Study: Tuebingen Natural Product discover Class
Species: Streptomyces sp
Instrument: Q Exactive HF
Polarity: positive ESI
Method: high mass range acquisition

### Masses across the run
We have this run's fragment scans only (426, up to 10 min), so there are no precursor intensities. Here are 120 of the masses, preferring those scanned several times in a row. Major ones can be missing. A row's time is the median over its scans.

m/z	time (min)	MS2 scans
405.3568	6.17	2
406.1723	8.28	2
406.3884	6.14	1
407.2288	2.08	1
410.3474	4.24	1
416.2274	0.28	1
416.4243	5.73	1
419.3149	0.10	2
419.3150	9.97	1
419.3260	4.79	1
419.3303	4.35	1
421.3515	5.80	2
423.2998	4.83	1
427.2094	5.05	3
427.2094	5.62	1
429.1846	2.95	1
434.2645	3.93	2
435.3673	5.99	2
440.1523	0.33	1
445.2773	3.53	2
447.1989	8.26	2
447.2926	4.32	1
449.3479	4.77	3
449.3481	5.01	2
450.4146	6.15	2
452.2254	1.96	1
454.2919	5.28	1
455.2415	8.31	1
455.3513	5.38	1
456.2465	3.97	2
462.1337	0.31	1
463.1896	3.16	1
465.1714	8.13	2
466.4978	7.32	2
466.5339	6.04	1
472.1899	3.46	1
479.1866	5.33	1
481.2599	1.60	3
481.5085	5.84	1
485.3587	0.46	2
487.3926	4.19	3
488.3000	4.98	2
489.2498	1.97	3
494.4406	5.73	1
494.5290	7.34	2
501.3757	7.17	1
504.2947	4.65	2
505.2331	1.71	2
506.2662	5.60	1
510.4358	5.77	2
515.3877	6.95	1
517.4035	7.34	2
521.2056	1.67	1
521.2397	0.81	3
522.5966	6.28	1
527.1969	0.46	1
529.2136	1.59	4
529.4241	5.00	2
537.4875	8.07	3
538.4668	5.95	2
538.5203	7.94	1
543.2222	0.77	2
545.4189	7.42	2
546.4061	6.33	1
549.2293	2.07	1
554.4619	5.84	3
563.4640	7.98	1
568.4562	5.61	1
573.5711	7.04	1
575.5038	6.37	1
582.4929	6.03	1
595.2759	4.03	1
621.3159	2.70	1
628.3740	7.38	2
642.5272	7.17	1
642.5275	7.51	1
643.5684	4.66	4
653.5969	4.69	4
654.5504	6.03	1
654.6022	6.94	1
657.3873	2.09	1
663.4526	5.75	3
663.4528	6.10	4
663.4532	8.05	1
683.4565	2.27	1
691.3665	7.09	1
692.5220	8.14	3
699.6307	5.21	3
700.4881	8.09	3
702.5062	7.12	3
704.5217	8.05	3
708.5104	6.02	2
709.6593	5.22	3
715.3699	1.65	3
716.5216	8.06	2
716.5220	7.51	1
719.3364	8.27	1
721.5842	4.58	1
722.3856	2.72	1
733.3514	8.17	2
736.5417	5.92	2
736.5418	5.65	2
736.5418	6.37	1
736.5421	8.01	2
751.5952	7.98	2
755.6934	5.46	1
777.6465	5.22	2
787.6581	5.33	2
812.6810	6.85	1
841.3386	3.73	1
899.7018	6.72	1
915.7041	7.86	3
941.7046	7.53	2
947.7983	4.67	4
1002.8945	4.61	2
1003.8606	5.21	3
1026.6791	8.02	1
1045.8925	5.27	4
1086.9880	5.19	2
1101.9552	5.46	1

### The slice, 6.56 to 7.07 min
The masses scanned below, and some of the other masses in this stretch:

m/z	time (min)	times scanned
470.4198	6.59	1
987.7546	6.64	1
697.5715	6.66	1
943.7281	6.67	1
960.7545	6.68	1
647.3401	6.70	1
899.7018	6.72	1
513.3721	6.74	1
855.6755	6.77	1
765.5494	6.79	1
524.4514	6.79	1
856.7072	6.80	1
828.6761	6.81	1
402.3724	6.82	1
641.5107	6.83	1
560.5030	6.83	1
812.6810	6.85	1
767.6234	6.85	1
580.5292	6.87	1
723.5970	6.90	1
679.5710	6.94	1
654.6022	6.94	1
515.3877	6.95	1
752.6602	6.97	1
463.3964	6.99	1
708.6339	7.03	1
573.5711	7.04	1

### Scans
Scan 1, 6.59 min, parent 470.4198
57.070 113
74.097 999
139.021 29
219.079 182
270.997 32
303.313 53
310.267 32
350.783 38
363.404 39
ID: Best ion formula, uncertain: C28H56NO4+. Another ion of the same compound would help confirm this.
Annotated peaks:
- m/z 57.070 C4H9+
- m/z 74.097 C4H12N+

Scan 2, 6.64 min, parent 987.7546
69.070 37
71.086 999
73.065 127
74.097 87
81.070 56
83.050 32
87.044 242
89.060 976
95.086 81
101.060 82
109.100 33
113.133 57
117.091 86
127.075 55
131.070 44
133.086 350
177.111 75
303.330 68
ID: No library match. No formula scored well. Low-mass fragments fit 133.086 C6H13O3+, 117.091 C6H13O2+, 113.133 C8H17+, 101.060 C5H9O2+, 95.086 C7H11+, 89.060 C4H9O2+, 87.044 C4H7O2+, 81.070 C6H9+, 74.097 C4H12N+, 73.065 C4H9O+, 71.086 C5H11+. Commonly read as 133.086 (polyethylene glycol unit), 89.060 (polyethylene glycol unit), though other structures fit.

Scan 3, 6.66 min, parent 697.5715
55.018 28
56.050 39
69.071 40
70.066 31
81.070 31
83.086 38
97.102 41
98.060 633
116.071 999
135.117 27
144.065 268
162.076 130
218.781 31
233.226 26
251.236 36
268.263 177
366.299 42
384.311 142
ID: Tentatively CC(C)CCCCCCCCCCCC(O)CC(=O)NC(CCCC(=O)O)C(=O)OC(CCCCCCCCCCCC(C)C)CC(N)=O or a related isomer (C40H76N2O7, [M+H]+).
Annotated peaks:
- m/z 97.102 C7H13+
- m/z 98.060 C5H8NO+
- m/z 116.071 C5H10NO2+
- m/z 144.065 C6H10NO3+
- m/z 162.076 C6H12NO4+
- m/z 268.263 C17H34NO+
- m/z 384.311 C22H42NO4+
Structure candidates for C40H76N2O7 [M+H]+, most likely first:
- CC(C)CCCCCCCCCCCC(O)CC(=O)NC(CCCC(=O)O)C(=O)OC(CCCCCCCCCCCC(C)C)CC(N)=O, p=0.18
- CCCCCCCCCCCCCC(COC(=O)C(CCCC(=O)O)NC(=O)CC(CO)CCCCCCCCCCCCC)CC(N)=O, p=0.03
- not listed, p=0.79

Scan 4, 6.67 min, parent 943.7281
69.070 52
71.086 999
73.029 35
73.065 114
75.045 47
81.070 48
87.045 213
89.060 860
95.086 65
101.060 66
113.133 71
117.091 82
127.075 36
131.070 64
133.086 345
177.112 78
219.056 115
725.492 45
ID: Best ion formula, uncertain: C50H103O15+.
Annotated peaks:
- m/z 69.070 C5H9+
- m/z 71.086 C5H11+
- m/z 73.065 C4H9O+
- m/z 75.045 C3H7O2+
- m/z 81.070 C6H9+
- m/z 87.045 C4H7O2+
- m/z 89.060 C4H9O2+
- m/z 95.086 C7H11+
- m/z 101.060 C5H9O2+
- m/z 113.133 C8H17+
- m/z 117.091 C6H13O2+
- m/z 131.070 C6H11O3+
- m/z 133.086 C6H13O3+
- m/z 177.112 C8H17O4+

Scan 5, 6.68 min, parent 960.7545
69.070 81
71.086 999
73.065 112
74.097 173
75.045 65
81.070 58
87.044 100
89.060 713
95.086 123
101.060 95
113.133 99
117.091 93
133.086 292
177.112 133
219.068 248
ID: Best ion formula, uncertain: C50H106NO15+.
Annotated peaks:
- m/z 69.070 C5H9+
- m/z 71.086 C5H11+
- m/z 73.065 C4H9O+
- m/z 75.045 C3H7O2+
- m/z 81.070 C6H9+
- m/z 87.044 C4H7O2+
- m/z 89.060 C4H9O2+
- m/z 95.086 C7H11+
- m/z 101.060 C5H9O2+
- m/z 113.133 C8H17+
- m/z 117.091 C6H13O2+
- m/z 133.086 C6H13O3+
- m/z 177.112 C8H17O4+
- m/z 219.068 C15H9NO+•

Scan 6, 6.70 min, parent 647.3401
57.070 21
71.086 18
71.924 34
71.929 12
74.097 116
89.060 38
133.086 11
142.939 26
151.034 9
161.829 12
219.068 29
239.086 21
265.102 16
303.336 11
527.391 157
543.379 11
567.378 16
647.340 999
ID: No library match. No formula scored well. Low-mass fragments fit 133.086 C6H13O3+, 89.060 C4H9O2+, 74.097 C4H12N+, 71.086 C5H11+, 57.070 C4H9+. Commonly read as 89.060 (polyethylene glycol unit), though other structures fit.

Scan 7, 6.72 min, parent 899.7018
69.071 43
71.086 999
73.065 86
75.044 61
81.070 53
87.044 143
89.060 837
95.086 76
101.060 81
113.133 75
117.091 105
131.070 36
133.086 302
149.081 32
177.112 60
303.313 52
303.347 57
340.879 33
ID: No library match. No formula scored well. Low-mass fragments fit 133.086 C6H13O3+, 117.091 C6H13O2+, 113.133 C8H17+, 101.060 C5H9O2+, 95.086 C7H11+, 89.060 C4H9O2+, 87.044 C4H7O2+, 81.070 C6H9+, 75.044 C3H7O2+, 73.065 C4H9O+, 71.086 C5H11+. Commonly read as 133.086 (polyethylene glycol unit), 89.060 (polyethylene glycol unit), though other structures fit.

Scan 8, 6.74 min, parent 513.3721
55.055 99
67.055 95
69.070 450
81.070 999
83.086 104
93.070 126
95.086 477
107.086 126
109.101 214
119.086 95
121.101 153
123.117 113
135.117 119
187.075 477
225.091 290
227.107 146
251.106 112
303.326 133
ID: Tentatively CC(C)=CCCC(C)=CCCC(C)=CCCC(C)=CCCC(C)=CCC1=C(C)C(=O)c2ccccc2C1=O or a related isomer (C36H48O2, [M+H]+). Class: Prenol lipids.
Annotated peaks:
- m/z 55.055 C4H7+
- m/z 67.055 C5H7+
- m/z 69.070 C5H9+
- m/z 81.070 C6H9+
- m/z 83.086 C6H11+
- m/z 93.070 C7H9+
- m/z 95.086 C7H11+
- m/z 107.086 C8H11+
- m/z 109.101 C8H13+
- m/z 119.086 C9H11+
- m/z 121.101 C9H13+
- m/z 123.117 C9H15+
- m/z 135.117 C10H15+
- m/z 187.075 C12H11O2+
- m/z 225.091 C15H13O2+
- m/z 227.107 C15H15O2+
Structure candidates for C36H48O2 [M+H]+, most likely first:
- CC(C)=CCCC(C)=CCCC(C)=CCCC(C)=CCCC(C)=CCC1=C(C)C(=O)c2ccccc2C1=O, p=0.43
- not listed, p=0.57

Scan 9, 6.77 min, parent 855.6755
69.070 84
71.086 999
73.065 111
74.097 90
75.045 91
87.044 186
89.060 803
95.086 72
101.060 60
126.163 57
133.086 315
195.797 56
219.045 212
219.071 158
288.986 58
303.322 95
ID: Best ion formula, uncertain: C46H95O13+.
Annotated peaks:
- m/z 69.070 C5H9+
- m/z 71.086 C5H11+
- m/z 73.065 C4H9O+
- m/z 75.045 C3H7O2+
- m/z 87.044 C4H7O2+
- m/z 95.086 C7H11+
- m/z 101.060 C5H9O2+

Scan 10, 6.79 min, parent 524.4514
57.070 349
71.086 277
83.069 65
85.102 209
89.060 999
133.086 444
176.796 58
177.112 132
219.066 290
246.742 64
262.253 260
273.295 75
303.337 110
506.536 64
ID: Composition C28H62NO7+; not identified further. Class: Organooxygen compounds.
Annotated peaks:
- m/z 57.070 C4H9+
- m/z 71.086 C5H11+
- m/z 85.102 C6H13+
- m/z 262.253 C18H32N+

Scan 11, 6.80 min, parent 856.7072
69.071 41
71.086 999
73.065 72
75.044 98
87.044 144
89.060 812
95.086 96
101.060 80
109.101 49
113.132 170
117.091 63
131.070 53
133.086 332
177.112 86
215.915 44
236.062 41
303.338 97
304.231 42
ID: Likely formula C46H94O12 ([M+NH4]+, ion C46H98NO12+).
Annotated peaks:
- m/z 69.071 C5H9+
- m/z 71.086 C5H11+
- m/z 73.065 C4H9O+
- m/z 75.044 C3H7O2+
- m/z 87.044 C4H7O2+
- m/z 95.086 C7H11+
- m/z 101.060 C5H9O2+
- m/z 109.101 C8H13+
- m/z 113.132 C8H17+
- m/z 117.091 C6H13O2+
- m/z 131.070 C6H11O3+
Structure candidates for C46H94O12 [M+NH4]+, most likely first:
- CCCCCCCCCCCCCCCCOCCOCCOCCOCCOCCOCCOCCOCCOCCOCCOCCOCCCCCCCC, p=0.09
- CCCCCCCCCCCCCCCCCCCCCCCCOCCOCCOCCOCCOCCOCCOCCOCCOCCOCCOCCO (in silico), p=0.03
- not listed, p=0.88

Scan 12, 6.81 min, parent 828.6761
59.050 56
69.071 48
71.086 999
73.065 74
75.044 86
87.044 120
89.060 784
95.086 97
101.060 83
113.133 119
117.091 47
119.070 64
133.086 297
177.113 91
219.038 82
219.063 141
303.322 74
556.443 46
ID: Likely formula C44H90O12 ([M+NH4]+, ion C44H94NO12+).
Annotated peaks:
- m/z 59.050 C3H7O+
- m/z 69.071 C5H9+
- m/z 71.086 C5H11+
- m/z 73.065 C4H9O+
- m/z 75.044 C3H7O2+
- m/z 87.044 C4H7O2+
- m/z 95.086 C7H11+
- m/z 101.060 C5H9O2+
- m/z 113.133 C8H17+
- m/z 117.091 C6H13O2+
- m/z 119.070 C5H11O3+

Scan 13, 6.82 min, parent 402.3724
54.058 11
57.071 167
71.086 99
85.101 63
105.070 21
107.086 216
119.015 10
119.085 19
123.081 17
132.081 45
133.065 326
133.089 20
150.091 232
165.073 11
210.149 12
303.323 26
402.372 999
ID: Likely formula C27H47NO ([M+H]+, ion C27H48NO+). Class: Benzene and substituted derivatives.
Annotated peaks:
- m/z 57.071 C4H9+
- m/z 71.086 C5H11+
- m/z 85.101 C6H13+
- m/z 105.070 C8H9+
- m/z 107.086 C8H11+
- m/z 119.085 C9H11+
- m/z 123.081 C8H11O+
- m/z 132.081 C9H10N+
- m/z 133.065 C9H9O+
- m/z 150.091 C9H12NO+
- m/z 402.372 precursor
Structure candidates for C27H47NO [M+H]+, most likely first:
- 2,3-dimethyl-N-octadecylbenzamide, CCCCCCCCCCCCCCCCCCNC(=O)c1cccc(C)c1C, p=0.35
- CCCCCCCCCCCCCCCCCCNC(=O)c1cc(C)cc(C)c1 (in silico), p=0.05
- CCCCCCCCCCCCCCCCCCNC(=O)c1ccc(C)cc1C (in silico), p=0.04
- not listed, p=0.56

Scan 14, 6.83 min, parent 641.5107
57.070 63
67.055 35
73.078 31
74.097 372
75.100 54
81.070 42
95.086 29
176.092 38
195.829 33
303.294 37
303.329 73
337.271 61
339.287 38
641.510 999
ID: Best ion formula, uncertain: C39H70NaO5+.

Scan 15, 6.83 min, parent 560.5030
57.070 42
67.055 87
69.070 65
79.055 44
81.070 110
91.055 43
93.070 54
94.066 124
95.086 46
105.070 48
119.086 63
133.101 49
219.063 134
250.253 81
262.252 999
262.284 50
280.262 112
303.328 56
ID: Likely formula C36H65NO3 ([M+H]+, ion C36H66NO3+).
Annotated peaks:
- m/z 57.070 C4H9+
- m/z 67.055 C5H7+
- m/z 69.070 C5H9+
- m/z 79.055 C6H7+
- m/z 81.070 C6H9+
- m/z 91.055 C7H7+
- m/z 93.070 C7H9+
- m/z 94.066 C6H8N+
- m/z 95.086 C7H11+
- m/z 105.070 C8H9+
- m/z 119.086 C9H11+
- m/z 133.101 C10H13+
- m/z 250.253 C17H32N+
- m/z 262.252 C18H32N+

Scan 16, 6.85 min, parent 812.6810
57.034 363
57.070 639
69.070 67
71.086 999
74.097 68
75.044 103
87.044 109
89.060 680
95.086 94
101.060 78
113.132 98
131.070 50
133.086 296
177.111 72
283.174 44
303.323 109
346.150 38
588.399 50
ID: Likely formula C44H90O11 ([M+NH4]+, ion C44H94NO11+).
Annotated peaks:
- m/z 57.034 C3H5O+
- m/z 57.070 C4H9+
- m/z 69.070 C5H9+
- m/z 71.086 C5H11+
- m/z 75.044 C3H7O2+
- m/z 87.044 C4H7O2+
- m/z 95.086 C7H11+
- m/z 101.060 C5H9O2+
- m/z 113.132 C8H17+
- m/z 131.070 C6H11O3+

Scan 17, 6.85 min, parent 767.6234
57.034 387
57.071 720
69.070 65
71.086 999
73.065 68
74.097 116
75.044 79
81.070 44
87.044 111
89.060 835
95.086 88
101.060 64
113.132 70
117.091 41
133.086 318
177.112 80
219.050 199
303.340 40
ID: Likely formula C42H86O11 ([M+H]+, ion C42H87O11+).
Annotated peaks:
- m/z 57.034 C3H5O+
- m/z 57.071 C4H9+
- m/z 69.070 C5H9+
- m/z 71.086 C5H11+
- m/z 73.065 C4H9O+
- m/z 75.044 C3H7O2+
- m/z 81.070 C6H9+
- m/z 87.044 C4H7O2+
- m/z 95.086 C7H11+
- m/z 101.060 C5H9O2+
- m/z 113.132 C8H17+
- m/z 117.091 C6H13O2+
- m/z 219.050 C8H11O7+
Structure candidates for C42H86O11 [M+H]+, most likely first:
- CCCCCCCCCCCCCCCCCCCCCCOCCOCCOCCOCCOCCOCCOCCOCCOCCOCCO, p=0.14
- not listed, p=0.86

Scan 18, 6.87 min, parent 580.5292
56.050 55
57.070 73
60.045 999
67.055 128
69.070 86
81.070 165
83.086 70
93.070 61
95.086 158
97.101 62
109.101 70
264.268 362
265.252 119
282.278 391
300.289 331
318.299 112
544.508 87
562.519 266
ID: A weak lead: Cer 36:2;O3, C36H69NO4, [M+H]+.
Annotated peaks:
- m/z 56.050 C3H6N+
- m/z 57.070 C4H9+
- m/z 60.045 C2H6NO+
- m/z 67.055 C5H7+
- m/z 69.070 C5H9+
- m/z 81.070 C6H9+
- m/z 83.086 C6H11+
- m/z 93.070 C7H9+
- m/z 95.086 C7H11+
- m/z 97.101 C7H13+
- m/z 109.101 C8H13+
- m/z 264.268 C18H34N+
- m/z 265.252 C18H33O+
- m/z 300.289 C18H38NO2+
- m/z 562.519 C36H68NO3+ (loss of H2O)

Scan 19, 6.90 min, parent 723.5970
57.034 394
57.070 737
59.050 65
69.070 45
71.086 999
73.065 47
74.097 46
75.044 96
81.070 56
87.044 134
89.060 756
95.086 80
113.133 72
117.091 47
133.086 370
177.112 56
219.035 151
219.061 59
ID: Likely formula C40H82O10 ([M+H]+, ion C40H83O10+). Class: Glycerolipids.
Annotated peaks:
- m/z 57.034 C3H5O+
- m/z 57.070 C4H9+
- m/z 59.050 C3H7O+
- m/z 69.070 C5H9+
- m/z 71.086 C5H11+
- m/z 73.065 C4H9O+
- m/z 75.044 C3H7O2+
- m/z 81.070 C6H9+
- m/z 87.044 C4H7O2+
- m/z 95.086 C7H11+
- m/z 113.133 C8H17+
- m/z 117.091 C6H13O2+

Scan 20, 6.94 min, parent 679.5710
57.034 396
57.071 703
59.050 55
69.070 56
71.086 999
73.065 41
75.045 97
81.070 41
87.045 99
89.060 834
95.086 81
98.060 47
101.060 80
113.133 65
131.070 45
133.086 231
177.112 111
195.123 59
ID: Best ion formula, uncertain: C38H79O9+.
Annotated peaks:
- m/z 57.034 C3H5O+
- m/z 57.071 C4H9+
- m/z 59.050 C3H7O+
- m/z 69.070 C5H9+
- m/z 71.086 C5H11+
- m/z 73.065 C4H9O+
- m/z 75.045 C3H7O2+
- m/z 81.070 C6H9+
- m/z 87.045 C4H7O2+
- m/z 95.086 C7H11+
- m/z 101.060 C5H9O2+
- m/z 113.133 C8H17+
- m/z 131.070 C6H11O3+
- m/z 195.123 C8H19O5+

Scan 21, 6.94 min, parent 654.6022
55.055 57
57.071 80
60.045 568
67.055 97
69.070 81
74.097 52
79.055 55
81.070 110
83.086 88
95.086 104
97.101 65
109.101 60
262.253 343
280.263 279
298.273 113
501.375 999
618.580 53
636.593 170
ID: Composition C40H80NO5+; not identified further.

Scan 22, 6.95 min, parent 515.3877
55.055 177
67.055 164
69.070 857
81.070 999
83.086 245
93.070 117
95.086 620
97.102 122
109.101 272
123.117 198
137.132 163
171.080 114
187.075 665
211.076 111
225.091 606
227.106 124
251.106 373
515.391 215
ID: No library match. Candidate ion formulas, none certain: C36H51O2+ 0.84. Under C36H51O2+: assigned product ions: 251.106 C17H15O2+, 227.106 C15H15O2+, 225.091 C15H13O2+, 211.076 C14H11O2+, 187.075 C12H11O2+, 171.080 C12H11O+, 137.132 C10H17+, 123.117 C9H15+, 109.101 C8H13+, 97.102 C7H13+, 95.086 C7H11+, 93.070 C7H9+, 83.086 C6H11+, 81.070 C6H9+, 69.070 C5H9+, 67.055 C5H7+, 55.055 C4H7+.

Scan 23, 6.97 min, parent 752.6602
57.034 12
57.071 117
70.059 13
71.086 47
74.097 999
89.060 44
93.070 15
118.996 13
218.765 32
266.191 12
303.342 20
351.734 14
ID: Best ion formula, uncertain: C42H90NO9+. The call may need more than this one scan.
Annotated peaks:
- m/z 57.071 C4H9+
- m/z 71.086 C5H11+

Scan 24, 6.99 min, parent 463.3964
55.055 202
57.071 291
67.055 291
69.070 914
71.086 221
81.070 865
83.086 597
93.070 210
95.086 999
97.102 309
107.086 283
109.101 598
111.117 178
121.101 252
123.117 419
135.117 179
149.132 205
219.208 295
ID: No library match. No formula scored well. Low-mass fragments fit 149.132 C11H17+, 135.117 C10H15+, 123.117 C9H15+, 121.101 C9H13+, 111.117 C8H15+, 109.101 C8H13+, 107.086 C8H11+, 97.102 C7H13+, 95.086 C7H11+, 93.070 C7H9+, 83.086 C6H11+, 81.070 C6H9+, 71.086 C5H11+.

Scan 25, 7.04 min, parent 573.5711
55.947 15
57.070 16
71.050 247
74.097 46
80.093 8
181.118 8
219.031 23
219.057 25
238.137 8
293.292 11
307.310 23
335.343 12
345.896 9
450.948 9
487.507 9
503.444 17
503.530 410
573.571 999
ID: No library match. Candidate ion formulas, none certain: C38H73N2O+ 0.56. The first would be C38H72N2O as [M+H]+. Under C38H73N2O+: assigned product ions: 503.530 C34H67N2+, 307.310 C20H39N2+, 74.097 C4H12N+, 71.050 C4H7O+.

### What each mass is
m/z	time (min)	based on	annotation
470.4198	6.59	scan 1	tentatively C28H56NO4+
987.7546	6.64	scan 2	unknown
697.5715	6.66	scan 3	tentatively CC(C)CCCCCCCCCCCC(O)CC(=O)NC(CCCC(=O)O)C(=O)OC(CCCCCCCCCCCC(C)C)CC(N)=O or an isomer, C40H76N2O7 [M+H]+
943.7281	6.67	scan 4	tentatively C50H103O15+
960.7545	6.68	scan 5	tentatively C50H106NO15+
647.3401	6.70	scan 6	unknown
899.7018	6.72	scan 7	unknown
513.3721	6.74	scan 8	tentatively CC(C)=CCCC(C)=CCCC(C)=CCCC(C)=CCCC(C)=CCC1=C(C)C(=O)c2ccccc2C1=O or an isomer, C36H48O2 [M+H]+
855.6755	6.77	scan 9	tentatively C46H95O13+
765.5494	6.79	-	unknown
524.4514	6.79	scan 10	C28H62NO7+
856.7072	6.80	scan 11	probably C46H94O12 [M+NH4]+
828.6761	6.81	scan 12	probably C44H90O12 [M+NH4]+
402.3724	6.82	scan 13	probably C27H47NO [M+H]+
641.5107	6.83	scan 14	tentatively C39H70NaO5+
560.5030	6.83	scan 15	probably C36H65NO3 [M+H]+
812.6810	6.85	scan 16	probably C44H90O11 [M+NH4]+
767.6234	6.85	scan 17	probably C42H86O11 [M+H]+
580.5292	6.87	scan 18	tentatively Cer 36:2;O3, C36H69NO4 [M+H]+
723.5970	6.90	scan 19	probably C40H82O10 [M+H]+
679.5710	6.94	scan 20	tentatively C38H79O9+
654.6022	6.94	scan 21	probably C40H80NO5+
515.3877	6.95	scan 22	unknown
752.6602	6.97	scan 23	tentatively C42H90NO9+
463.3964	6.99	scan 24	unknown
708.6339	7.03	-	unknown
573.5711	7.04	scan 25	unknown